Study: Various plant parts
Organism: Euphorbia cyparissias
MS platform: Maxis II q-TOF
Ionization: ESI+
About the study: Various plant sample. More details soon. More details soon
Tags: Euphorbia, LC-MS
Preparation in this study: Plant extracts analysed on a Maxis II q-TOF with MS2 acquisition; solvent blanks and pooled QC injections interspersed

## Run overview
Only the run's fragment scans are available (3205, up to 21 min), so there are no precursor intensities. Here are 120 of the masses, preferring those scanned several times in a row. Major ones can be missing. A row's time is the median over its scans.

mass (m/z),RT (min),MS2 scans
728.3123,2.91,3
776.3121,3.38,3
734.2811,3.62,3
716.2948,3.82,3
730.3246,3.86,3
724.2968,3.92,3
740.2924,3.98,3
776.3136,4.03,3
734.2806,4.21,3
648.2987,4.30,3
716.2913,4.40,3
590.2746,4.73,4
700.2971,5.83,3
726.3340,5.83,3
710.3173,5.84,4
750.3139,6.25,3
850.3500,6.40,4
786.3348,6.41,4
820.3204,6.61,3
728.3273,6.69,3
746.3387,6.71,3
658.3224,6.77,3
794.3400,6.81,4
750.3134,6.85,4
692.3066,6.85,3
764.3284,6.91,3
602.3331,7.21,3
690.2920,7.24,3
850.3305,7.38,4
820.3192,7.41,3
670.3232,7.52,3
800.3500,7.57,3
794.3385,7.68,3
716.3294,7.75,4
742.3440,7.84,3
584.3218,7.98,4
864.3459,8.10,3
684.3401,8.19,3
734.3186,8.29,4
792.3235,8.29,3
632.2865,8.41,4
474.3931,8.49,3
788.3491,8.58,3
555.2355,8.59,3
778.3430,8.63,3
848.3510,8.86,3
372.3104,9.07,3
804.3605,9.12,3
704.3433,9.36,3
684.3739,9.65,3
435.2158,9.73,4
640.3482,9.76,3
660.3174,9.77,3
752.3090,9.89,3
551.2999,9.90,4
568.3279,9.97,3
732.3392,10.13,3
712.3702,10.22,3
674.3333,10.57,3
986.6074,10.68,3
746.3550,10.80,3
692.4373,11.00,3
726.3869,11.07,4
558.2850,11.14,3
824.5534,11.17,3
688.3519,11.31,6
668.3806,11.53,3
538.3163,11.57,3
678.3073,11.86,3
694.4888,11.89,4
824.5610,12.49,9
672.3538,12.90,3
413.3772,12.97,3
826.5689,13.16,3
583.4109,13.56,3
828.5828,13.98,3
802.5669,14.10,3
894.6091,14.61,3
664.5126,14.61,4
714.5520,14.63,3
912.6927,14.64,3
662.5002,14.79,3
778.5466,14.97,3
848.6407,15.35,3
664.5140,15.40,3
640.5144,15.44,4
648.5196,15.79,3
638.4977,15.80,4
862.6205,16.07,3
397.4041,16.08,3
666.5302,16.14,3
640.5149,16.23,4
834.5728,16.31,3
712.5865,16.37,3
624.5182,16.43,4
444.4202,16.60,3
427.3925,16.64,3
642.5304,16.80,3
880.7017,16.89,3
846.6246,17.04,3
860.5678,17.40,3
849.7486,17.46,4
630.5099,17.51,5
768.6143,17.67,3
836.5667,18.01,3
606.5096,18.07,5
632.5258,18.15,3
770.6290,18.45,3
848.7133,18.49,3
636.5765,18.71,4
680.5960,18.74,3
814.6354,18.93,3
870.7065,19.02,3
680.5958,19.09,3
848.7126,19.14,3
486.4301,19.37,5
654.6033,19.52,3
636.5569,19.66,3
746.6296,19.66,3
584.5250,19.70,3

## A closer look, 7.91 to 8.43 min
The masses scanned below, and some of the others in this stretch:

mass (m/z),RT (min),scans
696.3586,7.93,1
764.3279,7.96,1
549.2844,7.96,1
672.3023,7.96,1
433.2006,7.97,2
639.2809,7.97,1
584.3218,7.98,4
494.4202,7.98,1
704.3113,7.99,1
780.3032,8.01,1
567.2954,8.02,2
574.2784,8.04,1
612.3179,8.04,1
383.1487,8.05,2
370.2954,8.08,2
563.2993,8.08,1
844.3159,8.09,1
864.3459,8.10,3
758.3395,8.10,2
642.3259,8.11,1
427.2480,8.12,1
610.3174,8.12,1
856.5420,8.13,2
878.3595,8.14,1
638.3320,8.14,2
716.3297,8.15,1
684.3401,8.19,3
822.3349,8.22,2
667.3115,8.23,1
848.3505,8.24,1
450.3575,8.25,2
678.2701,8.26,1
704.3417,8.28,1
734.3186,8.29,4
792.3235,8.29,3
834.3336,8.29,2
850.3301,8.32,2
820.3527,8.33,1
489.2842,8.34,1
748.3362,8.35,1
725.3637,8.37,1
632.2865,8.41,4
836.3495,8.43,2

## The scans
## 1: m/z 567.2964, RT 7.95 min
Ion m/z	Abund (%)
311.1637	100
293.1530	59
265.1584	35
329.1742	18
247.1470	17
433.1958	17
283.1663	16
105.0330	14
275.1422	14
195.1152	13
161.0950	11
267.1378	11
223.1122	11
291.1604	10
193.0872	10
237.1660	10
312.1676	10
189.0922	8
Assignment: Likely formula C33H42O8 ([M+H]+, ion C33H43O8+). Likely class: Prenol lipids.
Candidates for C33H42O8 [M+H]+, with the chance of each: CCC(C)C(=O)OCC1(C)C2C3C=C(CO)CC4(O)C(=O)C(C)=CC4C3(O)C(C)CC21OC(=O)Cc1ccccc1, p=7% | CC1=CC2C(O)(CC(CO)=CC3C4C(C)(COC(=O)c5ccccc5)C4(OC(=O)C(C)C(C)C)CC(C)C32O)C1=O (in silico), p=5% | other, p=88%
Peak assignments: 105.0330 C7H5O+ | 161.0950 C11H13O+ | 189.0922 C12H13O2+ | 193.0872 C11H13O3+ | 223.1122 C16H15O+ | 247.1470 C19H19+ | 265.1584 C19H21O+ | 267.1378 C18H19O2+ | 275.1422 C20H19O+ | 291.1604 C17H23O4+ | 293.1530 C20H21O2+ | 311.1637 C20H23O3+ | 329.1742 C20H25O4+

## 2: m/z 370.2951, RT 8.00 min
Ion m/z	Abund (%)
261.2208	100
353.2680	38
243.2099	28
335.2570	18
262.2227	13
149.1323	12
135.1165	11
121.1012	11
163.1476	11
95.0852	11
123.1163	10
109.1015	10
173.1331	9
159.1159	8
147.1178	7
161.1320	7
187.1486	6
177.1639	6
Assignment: Likely formula C21H36O4 ([M+NH4]+, ion C21H40NO4+).
Peak assignments: 95.0852 C7H11+ | 109.1015 C8H13+ | 121.1012 C9H13+ | 123.1163 C9H15+ | 135.1165 C10H15+ | 147.1178 C11H15+ | 149.1323 C11H17+ | 159.1159 C12H15+ | 161.1320 C12H17+ | 163.1476 C12H19+ | 173.1331 C13H17+ | 177.1639 C13H21+ | 187.1486 C14H19+ | 243.2099 C18H27+ | 261.2208 C18H29O+ | 335.2570 C21H35O3+ | 353.2680 C21H37O4+

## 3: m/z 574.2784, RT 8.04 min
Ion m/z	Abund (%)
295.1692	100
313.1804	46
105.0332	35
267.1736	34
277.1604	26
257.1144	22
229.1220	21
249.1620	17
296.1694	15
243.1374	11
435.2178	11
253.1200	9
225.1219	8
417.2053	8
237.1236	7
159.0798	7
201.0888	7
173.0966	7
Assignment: Likely formula C34H36O7 ([M+NH4]+, ion C34H40NO7+). Likely class: Prenol lipids.
Peak assignments: 105.0332 C7H5O+ | 159.0798 C11H11O+ | 173.0966 C12H13O+ | 229.1220 C15H17O2+ | 243.1374 C16H19O2+ | 249.1620 C19H21+ | 267.1736 C19H23O+ | 277.1604 C20H21O+ | 295.1692 C20H23O2+ | 296.1694 C12H26NO7+ | 313.1804 C20H25O3+ | 417.2053 C27H29O4+ | 435.2178 C27H31O5+

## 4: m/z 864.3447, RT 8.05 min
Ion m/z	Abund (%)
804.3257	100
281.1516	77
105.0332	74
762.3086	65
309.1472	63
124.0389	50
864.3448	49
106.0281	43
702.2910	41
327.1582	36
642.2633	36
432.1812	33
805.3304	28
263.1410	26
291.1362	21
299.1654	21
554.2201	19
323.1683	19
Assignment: Precursor loses C2H4O2 to 804.3257, C6H10O5 to 702.2910.

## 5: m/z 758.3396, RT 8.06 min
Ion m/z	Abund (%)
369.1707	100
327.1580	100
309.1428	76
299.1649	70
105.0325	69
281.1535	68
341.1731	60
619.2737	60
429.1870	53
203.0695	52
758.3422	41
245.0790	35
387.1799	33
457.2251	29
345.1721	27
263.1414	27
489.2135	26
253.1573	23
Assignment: Ranked ion formulas (unconfirmed): C39H52NO14+ 0.10.

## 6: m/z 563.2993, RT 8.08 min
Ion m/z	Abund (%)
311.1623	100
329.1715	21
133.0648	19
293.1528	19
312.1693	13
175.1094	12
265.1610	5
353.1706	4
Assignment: Best ion formula, uncertain: C34H43O7+.
Peak assignments: 133.0648 C9H9O+ | 293.1528 C20H21O2+ | 311.1623 C20H23O3+

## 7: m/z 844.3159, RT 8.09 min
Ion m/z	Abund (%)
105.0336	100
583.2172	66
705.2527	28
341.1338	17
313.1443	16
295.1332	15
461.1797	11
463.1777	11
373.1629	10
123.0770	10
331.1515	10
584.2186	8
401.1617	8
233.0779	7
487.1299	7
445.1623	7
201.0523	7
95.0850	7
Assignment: Likely formula C45H46O15 ([M+NH4]+, ion C45H50NO15+). Likely class: Carboxylic acids and derivatives.
Peak assignments: 95.0850 C7H11+ | 105.0336 C7H5O+ | 295.1332 C19H19O3+ | 313.1443 C19H21O4+ | 331.1515 C19H23O5+ | 341.1338 C27H17+ | 373.1629 C21H25O6+ | 445.1623 C27H25O6+ | 461.1797 C24H29O9+ | 583.2172 C31H35O11+ | 705.2527 C38H41O13+

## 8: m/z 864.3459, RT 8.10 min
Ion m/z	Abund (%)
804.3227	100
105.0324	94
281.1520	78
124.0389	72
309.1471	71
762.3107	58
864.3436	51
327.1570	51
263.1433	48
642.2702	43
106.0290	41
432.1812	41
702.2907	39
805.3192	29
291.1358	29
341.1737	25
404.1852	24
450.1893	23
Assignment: Precursor loses C2H4O2 to 804.3227, C6H10O5 to 702.2907.

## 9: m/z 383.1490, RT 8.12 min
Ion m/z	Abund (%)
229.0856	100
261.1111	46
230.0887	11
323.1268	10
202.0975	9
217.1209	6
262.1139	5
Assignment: Likely formula C22H22O6 ([M+H]+, ion C22H23O6+).
Peak assignments: 217.1209 C14H17O2+ | 229.0856 C14H13O3+ | 261.1111 C15H17O4+ | 323.1268 C20H19O4+

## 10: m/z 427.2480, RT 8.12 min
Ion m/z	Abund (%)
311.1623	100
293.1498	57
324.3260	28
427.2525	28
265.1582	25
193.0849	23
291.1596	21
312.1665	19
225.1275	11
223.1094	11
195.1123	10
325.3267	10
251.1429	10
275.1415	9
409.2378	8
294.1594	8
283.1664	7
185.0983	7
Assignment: Ion formula C26H35O5+; adduct and structure open.
Peak assignments: 193.0849 C11H13O3+ | 225.1275 C16H17O+ | 251.1429 C18H19O+ | 265.1582 C19H21O+ | 291.1596 C17H23O4+ | 311.1623 C20H23O3+ | 409.2378 C26H33O4+ | 427.2525 precursor

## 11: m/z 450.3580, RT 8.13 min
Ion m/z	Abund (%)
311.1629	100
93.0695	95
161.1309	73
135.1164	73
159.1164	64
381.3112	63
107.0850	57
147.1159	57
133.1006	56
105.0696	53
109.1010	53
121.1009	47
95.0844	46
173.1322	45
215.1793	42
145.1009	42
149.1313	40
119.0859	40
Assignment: Ion formula C27H48NO4+; adduct and structure open.
Peak assignments: 93.0695 C7H9+ | 95.0844 C7H11+ | 105.0696 C8H9+ | 107.0850 C8H11+ | 109.1010 C8H13+ | 119.0859 C9H11+ | 121.1009 C9H13+ | 133.1006 C10H13+ | 135.1164 C10H15+ | 145.1009 C11H13+ | 147.1159 C11H15+ | 149.1313 C11H17+ | 159.1164 C12H15+ | 173.1322 C13H17+ | 215.1793 C16H23+

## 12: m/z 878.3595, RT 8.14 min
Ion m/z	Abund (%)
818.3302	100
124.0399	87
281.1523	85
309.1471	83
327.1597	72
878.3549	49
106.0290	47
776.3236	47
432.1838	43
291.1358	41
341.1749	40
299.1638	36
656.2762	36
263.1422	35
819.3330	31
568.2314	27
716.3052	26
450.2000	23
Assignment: Precursor loses C6H10O5 to 716.3052.

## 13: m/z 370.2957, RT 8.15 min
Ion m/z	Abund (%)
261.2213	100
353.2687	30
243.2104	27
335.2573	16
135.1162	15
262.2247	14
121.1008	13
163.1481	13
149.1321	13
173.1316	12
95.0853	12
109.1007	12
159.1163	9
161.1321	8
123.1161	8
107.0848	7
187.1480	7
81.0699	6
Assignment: Likely formula C21H36O4 ([M+NH4]+, ion C21H40NO4+).
Peak assignments: 81.0699 C6H9+ | 95.0853 C7H11+ | 107.0848 C8H11+ | 109.1007 C8H13+ | 121.1008 C9H13+ | 123.1161 C9H15+ | 135.1162 C10H15+ | 149.1321 C11H17+ | 159.1163 C12H15+ | 161.1321 C12H17+ | 163.1481 C12H19+ | 173.1316 C13H17+ | 187.1480 C14H19+ | 243.2104 C18H27+ | 261.2213 C18H29O+ | 335.2573 C21H35O3+ | 353.2687 C21H37O4+

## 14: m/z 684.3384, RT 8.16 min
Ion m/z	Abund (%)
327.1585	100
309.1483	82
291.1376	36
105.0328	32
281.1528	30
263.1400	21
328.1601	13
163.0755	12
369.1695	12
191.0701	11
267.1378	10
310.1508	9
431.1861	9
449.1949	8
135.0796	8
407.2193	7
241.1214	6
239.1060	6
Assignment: Ranked ion formulas (unconfirmed): C37H50NO11+ 0.23.

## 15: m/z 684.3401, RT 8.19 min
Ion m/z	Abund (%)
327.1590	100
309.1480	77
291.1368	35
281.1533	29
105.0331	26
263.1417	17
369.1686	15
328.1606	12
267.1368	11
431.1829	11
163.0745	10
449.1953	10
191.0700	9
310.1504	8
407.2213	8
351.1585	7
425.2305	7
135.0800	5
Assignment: Ranked ion formulas (unconfirmed): C37H50NO11+ 0.08.

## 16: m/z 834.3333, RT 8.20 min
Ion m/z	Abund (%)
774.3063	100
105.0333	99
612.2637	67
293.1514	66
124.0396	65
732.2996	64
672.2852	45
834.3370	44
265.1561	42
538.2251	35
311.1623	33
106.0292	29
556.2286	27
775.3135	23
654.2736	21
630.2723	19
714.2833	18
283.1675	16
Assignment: Likely formula C44H51NO15 ([M+H]+, ion C44H52NO15+).
Candidates for C44H51NO15 [M+H]+, with the chance of each: euphorbialoid I, CCC(=O)OC1C2C(OC(C)=O)C34COC(C)(C(OC(=O)c5ccccc5)C2(OC(C)=O)CC1(C)OC(=O)c1cccnc1)C3C(C(C)(C)OC(C)=O)C=CC4OC(C)=O, p=18% | other, p=82%
Peak assignments: 105.0333 C7H5O+ | 106.0292 C6H4NO+ | 124.0396 C6H6NO2+ | 283.1675 C19H23O2+ | 293.1514 C20H21O2+ | 311.1623 C20H23O3+ | 714.2833 C37H46O14+• | 732.2996 C40H46NO12+ | 774.3063 C42H48NO13+ | 834.3370 precursor

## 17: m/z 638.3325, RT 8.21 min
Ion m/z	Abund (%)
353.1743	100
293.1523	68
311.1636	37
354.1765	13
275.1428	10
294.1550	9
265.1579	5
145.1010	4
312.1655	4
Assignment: Ranked ion formulas (unconfirmed): C36H48NO9+ 0.11.

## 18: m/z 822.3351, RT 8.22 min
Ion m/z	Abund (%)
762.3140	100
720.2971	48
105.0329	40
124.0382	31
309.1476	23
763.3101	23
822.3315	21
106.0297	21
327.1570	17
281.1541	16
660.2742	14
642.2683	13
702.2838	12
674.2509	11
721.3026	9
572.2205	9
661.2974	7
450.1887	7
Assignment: Likely formula C43H51NO15 ([M+H]+, ion C43H52NO15+).
Peak assignments: 105.0329 C7H5O+ | 106.0297 C6H4NO+ | 124.0382 C6H6NO2+ | 281.1541 C19H21O2+ | 309.1476 C20H21O3+ | 327.1570 C20H23O4+ | 642.2683 C37H40NO9+ | 661.2974 C38H45O10+ | 674.2509 C41H38O9+• | 702.2838 C36H46O14+• | 720.2971 C39H46NO12+ | 762.3140 C41H48NO13+ | 822.3315 precursor

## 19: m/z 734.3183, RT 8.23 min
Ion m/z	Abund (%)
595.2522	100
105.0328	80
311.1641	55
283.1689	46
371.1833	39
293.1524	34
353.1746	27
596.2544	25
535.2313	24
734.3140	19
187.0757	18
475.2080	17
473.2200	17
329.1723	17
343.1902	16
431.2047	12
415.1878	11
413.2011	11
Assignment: Tentatively C=C1C(OC(C)=O)C(OC(=O)c2ccccc2)C(=O)C(C)(C)C=CC(C)C(=O)C2(OC(C)=O)CC(C)C(OC(C)=O)C2C1OC(=O)c1ccccc1 or a related isomer (C40H44O12, [M+NH4]+).
Peak assignments: 105.0328 C7H5O+ | 187.0757 C12H11O2+ | 283.1689 C19H23O2+ | 293.1524 C20H21O2+ | 311.1641 C20H23O3+ | 329.1723 C20H25O4+ | 343.1902 C21H27O4+ | 353.1746 C22H25O4+ | 371.1833 C22H27O5+ | 413.2011 C17H33O11+ | 415.1878 C27H27O4+ | 431.2047 C24H31O7+ | 475.2080 C29H31O6+ | 535.2313 C31H35O8+ | 595.2522 C33H39O10+ | 734.3140 precursor

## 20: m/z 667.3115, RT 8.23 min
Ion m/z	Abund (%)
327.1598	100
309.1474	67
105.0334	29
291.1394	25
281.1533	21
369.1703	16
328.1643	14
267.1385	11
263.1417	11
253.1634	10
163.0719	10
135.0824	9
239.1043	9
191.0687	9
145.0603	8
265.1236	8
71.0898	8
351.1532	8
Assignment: Best ion formula, uncertain: C37H47O11+.
Peak assignments: 105.0334 C7H5O+ | 253.1634 C11H25O6+ | 263.1417 C19H19O+ | 265.1236 C18H17O2+ | 267.1385 C18H19O2+ | 281.1533 C19H21O2+ | 291.1394 C20H19O2+ | 309.1474 C20H21O3+ | 327.1598 C20H23O4+ | 369.1703 C22H25O5+

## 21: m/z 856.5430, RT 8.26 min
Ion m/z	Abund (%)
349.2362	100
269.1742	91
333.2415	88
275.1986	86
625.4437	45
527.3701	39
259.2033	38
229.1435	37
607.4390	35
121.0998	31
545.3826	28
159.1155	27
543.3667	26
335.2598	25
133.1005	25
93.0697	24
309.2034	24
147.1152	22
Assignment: Small ions: 93.0697 C7H9+.

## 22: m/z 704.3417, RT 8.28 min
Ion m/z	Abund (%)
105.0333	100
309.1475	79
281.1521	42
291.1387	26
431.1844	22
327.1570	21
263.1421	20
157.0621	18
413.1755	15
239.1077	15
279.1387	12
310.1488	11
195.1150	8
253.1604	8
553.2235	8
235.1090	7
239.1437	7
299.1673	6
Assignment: Unassigned.

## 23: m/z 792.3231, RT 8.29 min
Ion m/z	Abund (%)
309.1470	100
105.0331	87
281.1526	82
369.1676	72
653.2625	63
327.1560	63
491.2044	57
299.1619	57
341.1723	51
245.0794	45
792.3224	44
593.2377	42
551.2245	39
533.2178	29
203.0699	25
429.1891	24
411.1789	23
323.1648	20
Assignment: Ion formula C42H50NO14+; adduct and structure open. Likely class: Prenol lipids.
Peak assignments: 105.0331 C7H5O+ | 203.0699 C12H11O3+ | 245.0794 C14H13O4+ | 281.1526 C19H21O2+ | 299.1619 C19H23O3+ | 309.1470 C20H21O3+ | 323.1648 C21H23O3+ | 341.1723 C21H25O4+ | 369.1676 C22H25O5+ | 411.1789 C24H27O6+ | 429.1891 C24H29O7+ | 491.2044 C29H31O7+ | 533.2178 C31H33O8+ | 551.2245 C31H35O9+ | 593.2377 C33H37O10+ | 792.3224 precursor

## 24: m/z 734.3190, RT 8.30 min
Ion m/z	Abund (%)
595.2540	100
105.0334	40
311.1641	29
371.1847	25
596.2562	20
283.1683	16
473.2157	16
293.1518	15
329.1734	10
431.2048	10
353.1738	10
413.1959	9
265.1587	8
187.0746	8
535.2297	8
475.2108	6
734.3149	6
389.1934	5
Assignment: Tentatively C=C1C(OC(C)=O)C(OC(=O)c2ccccc2)C(=O)C(C)(C)C=CC(C)C(=O)C2(OC(C)=O)CC(C)C(OC(C)=O)C2C1OC(=O)c1ccccc1 or a related isomer (C40H44O12, [M+NH4]+).
Peak assignments: 105.0334 C7H5O+ | 187.0746 C12H11O2+ | 265.1587 C19H21O+ | 283.1683 C19H23O2+ | 293.1518 C20H21O2+ | 311.1641 C20H23O3+ | 329.1734 C20H25O4+ | 353.1738 C22H25O4+ | 371.1847 C22H27O5+ | 389.1934 C22H29O6+ | 413.1959 C24H29O6+ | 431.2048 C24H31O7+ | 473.2157 C26H33O8+ | 475.2108 C29H31O6+ | 535.2297 C31H35O8+ | 595.2540 C33H39O10+ | 734.3149 precursor

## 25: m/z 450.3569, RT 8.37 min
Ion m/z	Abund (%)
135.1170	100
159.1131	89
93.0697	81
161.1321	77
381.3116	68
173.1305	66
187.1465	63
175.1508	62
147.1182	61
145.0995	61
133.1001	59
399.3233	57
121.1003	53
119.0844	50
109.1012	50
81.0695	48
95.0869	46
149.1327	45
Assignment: Ion formula C27H48NO4+; adduct and structure open.

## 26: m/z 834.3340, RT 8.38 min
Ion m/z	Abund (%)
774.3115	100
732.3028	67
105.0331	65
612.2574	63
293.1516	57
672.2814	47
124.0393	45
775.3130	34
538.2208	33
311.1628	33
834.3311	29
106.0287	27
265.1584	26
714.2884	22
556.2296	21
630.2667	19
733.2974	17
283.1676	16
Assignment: Likely formula C44H51NO15 ([M+H]+, ion C44H52NO15+).
Candidates for C44H51NO15 [M+H]+, with the chance of each: euphorbialoid I, CCC(=O)OC1C2C(OC(C)=O)C34COC(C)(C(OC(=O)c5ccccc5)C2(OC(C)=O)CC1(C)OC(=O)c1cccnc1)C3C(C(C)(C)OC(C)=O)C=CC4OC(C)=O, p=18% | other, p=82%
Peak assignments: 105.0331 C7H5O+ | 106.0287 C6H4NO+ | 124.0393 C6H6NO2+ | 265.1584 C19H21O+ | 283.1676 C19H23O2+ | 293.1516 C20H21O2+ | 311.1628 C20H23O3+ | 538.2208 C33H32NO6+ | 612.2574 C36H38NO8+ | 672.2814 C38H42NO10+ | 714.2884 C40H44NO11+ | 732.3028 C40H46NO12+ | 733.2974 C36H47NO15+• | 774.3115 C42H48NO13+ | 834.3311 precursor

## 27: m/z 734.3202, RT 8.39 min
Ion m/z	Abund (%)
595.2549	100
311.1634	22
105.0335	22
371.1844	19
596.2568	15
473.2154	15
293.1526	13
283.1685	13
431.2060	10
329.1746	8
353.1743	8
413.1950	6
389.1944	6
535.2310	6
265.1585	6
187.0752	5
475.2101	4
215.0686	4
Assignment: Tentatively C=C1C(OC(C)=O)C(OC(=O)c2ccccc2)C(=O)C(C)(C)C=CC(C)C(=O)C2(OC(C)=O)CC(C)C(OC(C)=O)C2C1OC(=O)c1ccccc1 or a related isomer (C40H44O12, [M+NH4]+).
Peak assignments: 105.0335 C7H5O+ | 187.0752 C12H11O2+ | 215.0686 C13H11O3+ | 265.1585 C19H21O+ | 283.1685 C19H23O2+ | 293.1526 C20H21O2+ | 311.1634 C20H23O3+ | 329.1746 C20H25O4+ | 353.1743 C22H25O4+ | 371.1844 C22H27O5+ | 389.1944 C22H29O6+ | 413.1950 C24H29O6+ | 431.2060 C24H31O7+ | 473.2154 C26H33O8+ | 475.2101 C29H31O6+ | 535.2310 C31H35O8+ | 595.2549 C33H39O10+

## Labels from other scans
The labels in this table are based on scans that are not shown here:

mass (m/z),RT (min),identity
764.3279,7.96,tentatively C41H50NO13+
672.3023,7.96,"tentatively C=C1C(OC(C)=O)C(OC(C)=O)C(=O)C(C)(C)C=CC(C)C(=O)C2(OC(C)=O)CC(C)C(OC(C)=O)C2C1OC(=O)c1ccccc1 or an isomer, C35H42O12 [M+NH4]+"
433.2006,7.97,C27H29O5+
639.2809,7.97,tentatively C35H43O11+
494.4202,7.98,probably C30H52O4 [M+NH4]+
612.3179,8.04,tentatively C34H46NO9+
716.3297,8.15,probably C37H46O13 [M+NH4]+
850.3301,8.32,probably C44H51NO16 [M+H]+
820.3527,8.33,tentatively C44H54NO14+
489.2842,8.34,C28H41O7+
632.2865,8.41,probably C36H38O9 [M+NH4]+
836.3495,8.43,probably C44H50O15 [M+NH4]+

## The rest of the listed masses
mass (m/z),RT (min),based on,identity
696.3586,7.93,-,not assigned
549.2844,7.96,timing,probably [M+H-H2O]+ of the molecule that gives 567.2954 (C33H42O8)
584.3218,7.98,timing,probably [M+NH4]+ of the molecule that gives 567.2954 (C33H42O8)
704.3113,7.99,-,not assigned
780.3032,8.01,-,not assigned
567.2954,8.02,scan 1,probably C33H42O8 [M+H]+
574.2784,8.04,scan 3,probably C34H36O7 [M+NH4]+
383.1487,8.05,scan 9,probably C22H22O6 [M+H]+
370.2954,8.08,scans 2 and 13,probably C21H36O4 [M+NH4]+
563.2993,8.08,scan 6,tentatively C34H43O7+
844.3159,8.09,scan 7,probably C45H46O15 [M+NH4]+
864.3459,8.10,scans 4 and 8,not assigned
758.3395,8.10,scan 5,not assigned
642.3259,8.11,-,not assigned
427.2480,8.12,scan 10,C26H35O5+
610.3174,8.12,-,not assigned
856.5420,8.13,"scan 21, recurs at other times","not assigned (perhaps background, or a peak's tail)"
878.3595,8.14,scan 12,not assigned
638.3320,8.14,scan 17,not assigned
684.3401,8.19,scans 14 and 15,not assigned
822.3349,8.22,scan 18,probably C43H51NO15 [M+H]+
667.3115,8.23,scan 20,tentatively C37H47O11+
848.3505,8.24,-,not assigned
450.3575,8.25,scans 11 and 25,C27H48NO4+
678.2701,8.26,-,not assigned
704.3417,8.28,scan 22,not assigned
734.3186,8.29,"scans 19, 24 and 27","tentatively C=C1C(OC(C)=O)C(OC(=O)c2ccccc2)C(=O)C(C)(C)C=CC(C)C(=O)C2(OC(C)=O)CC(C)C(OC(C)=O)C2C1OC(=O)c1ccccc1 or an isomer, C40H44O12 [M+NH4]+"
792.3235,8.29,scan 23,C42H50NO14+
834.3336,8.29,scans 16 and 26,probably C44H51NO15 [M+H]+
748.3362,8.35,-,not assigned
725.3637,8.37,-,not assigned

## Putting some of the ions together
- At 8.02 min, 3 masses probably come from one molecule, C33H42O8: 567.2954 [M+H]+, 584.3218 [M+NH4]+ and 549.2844 [M+H-H2O]+.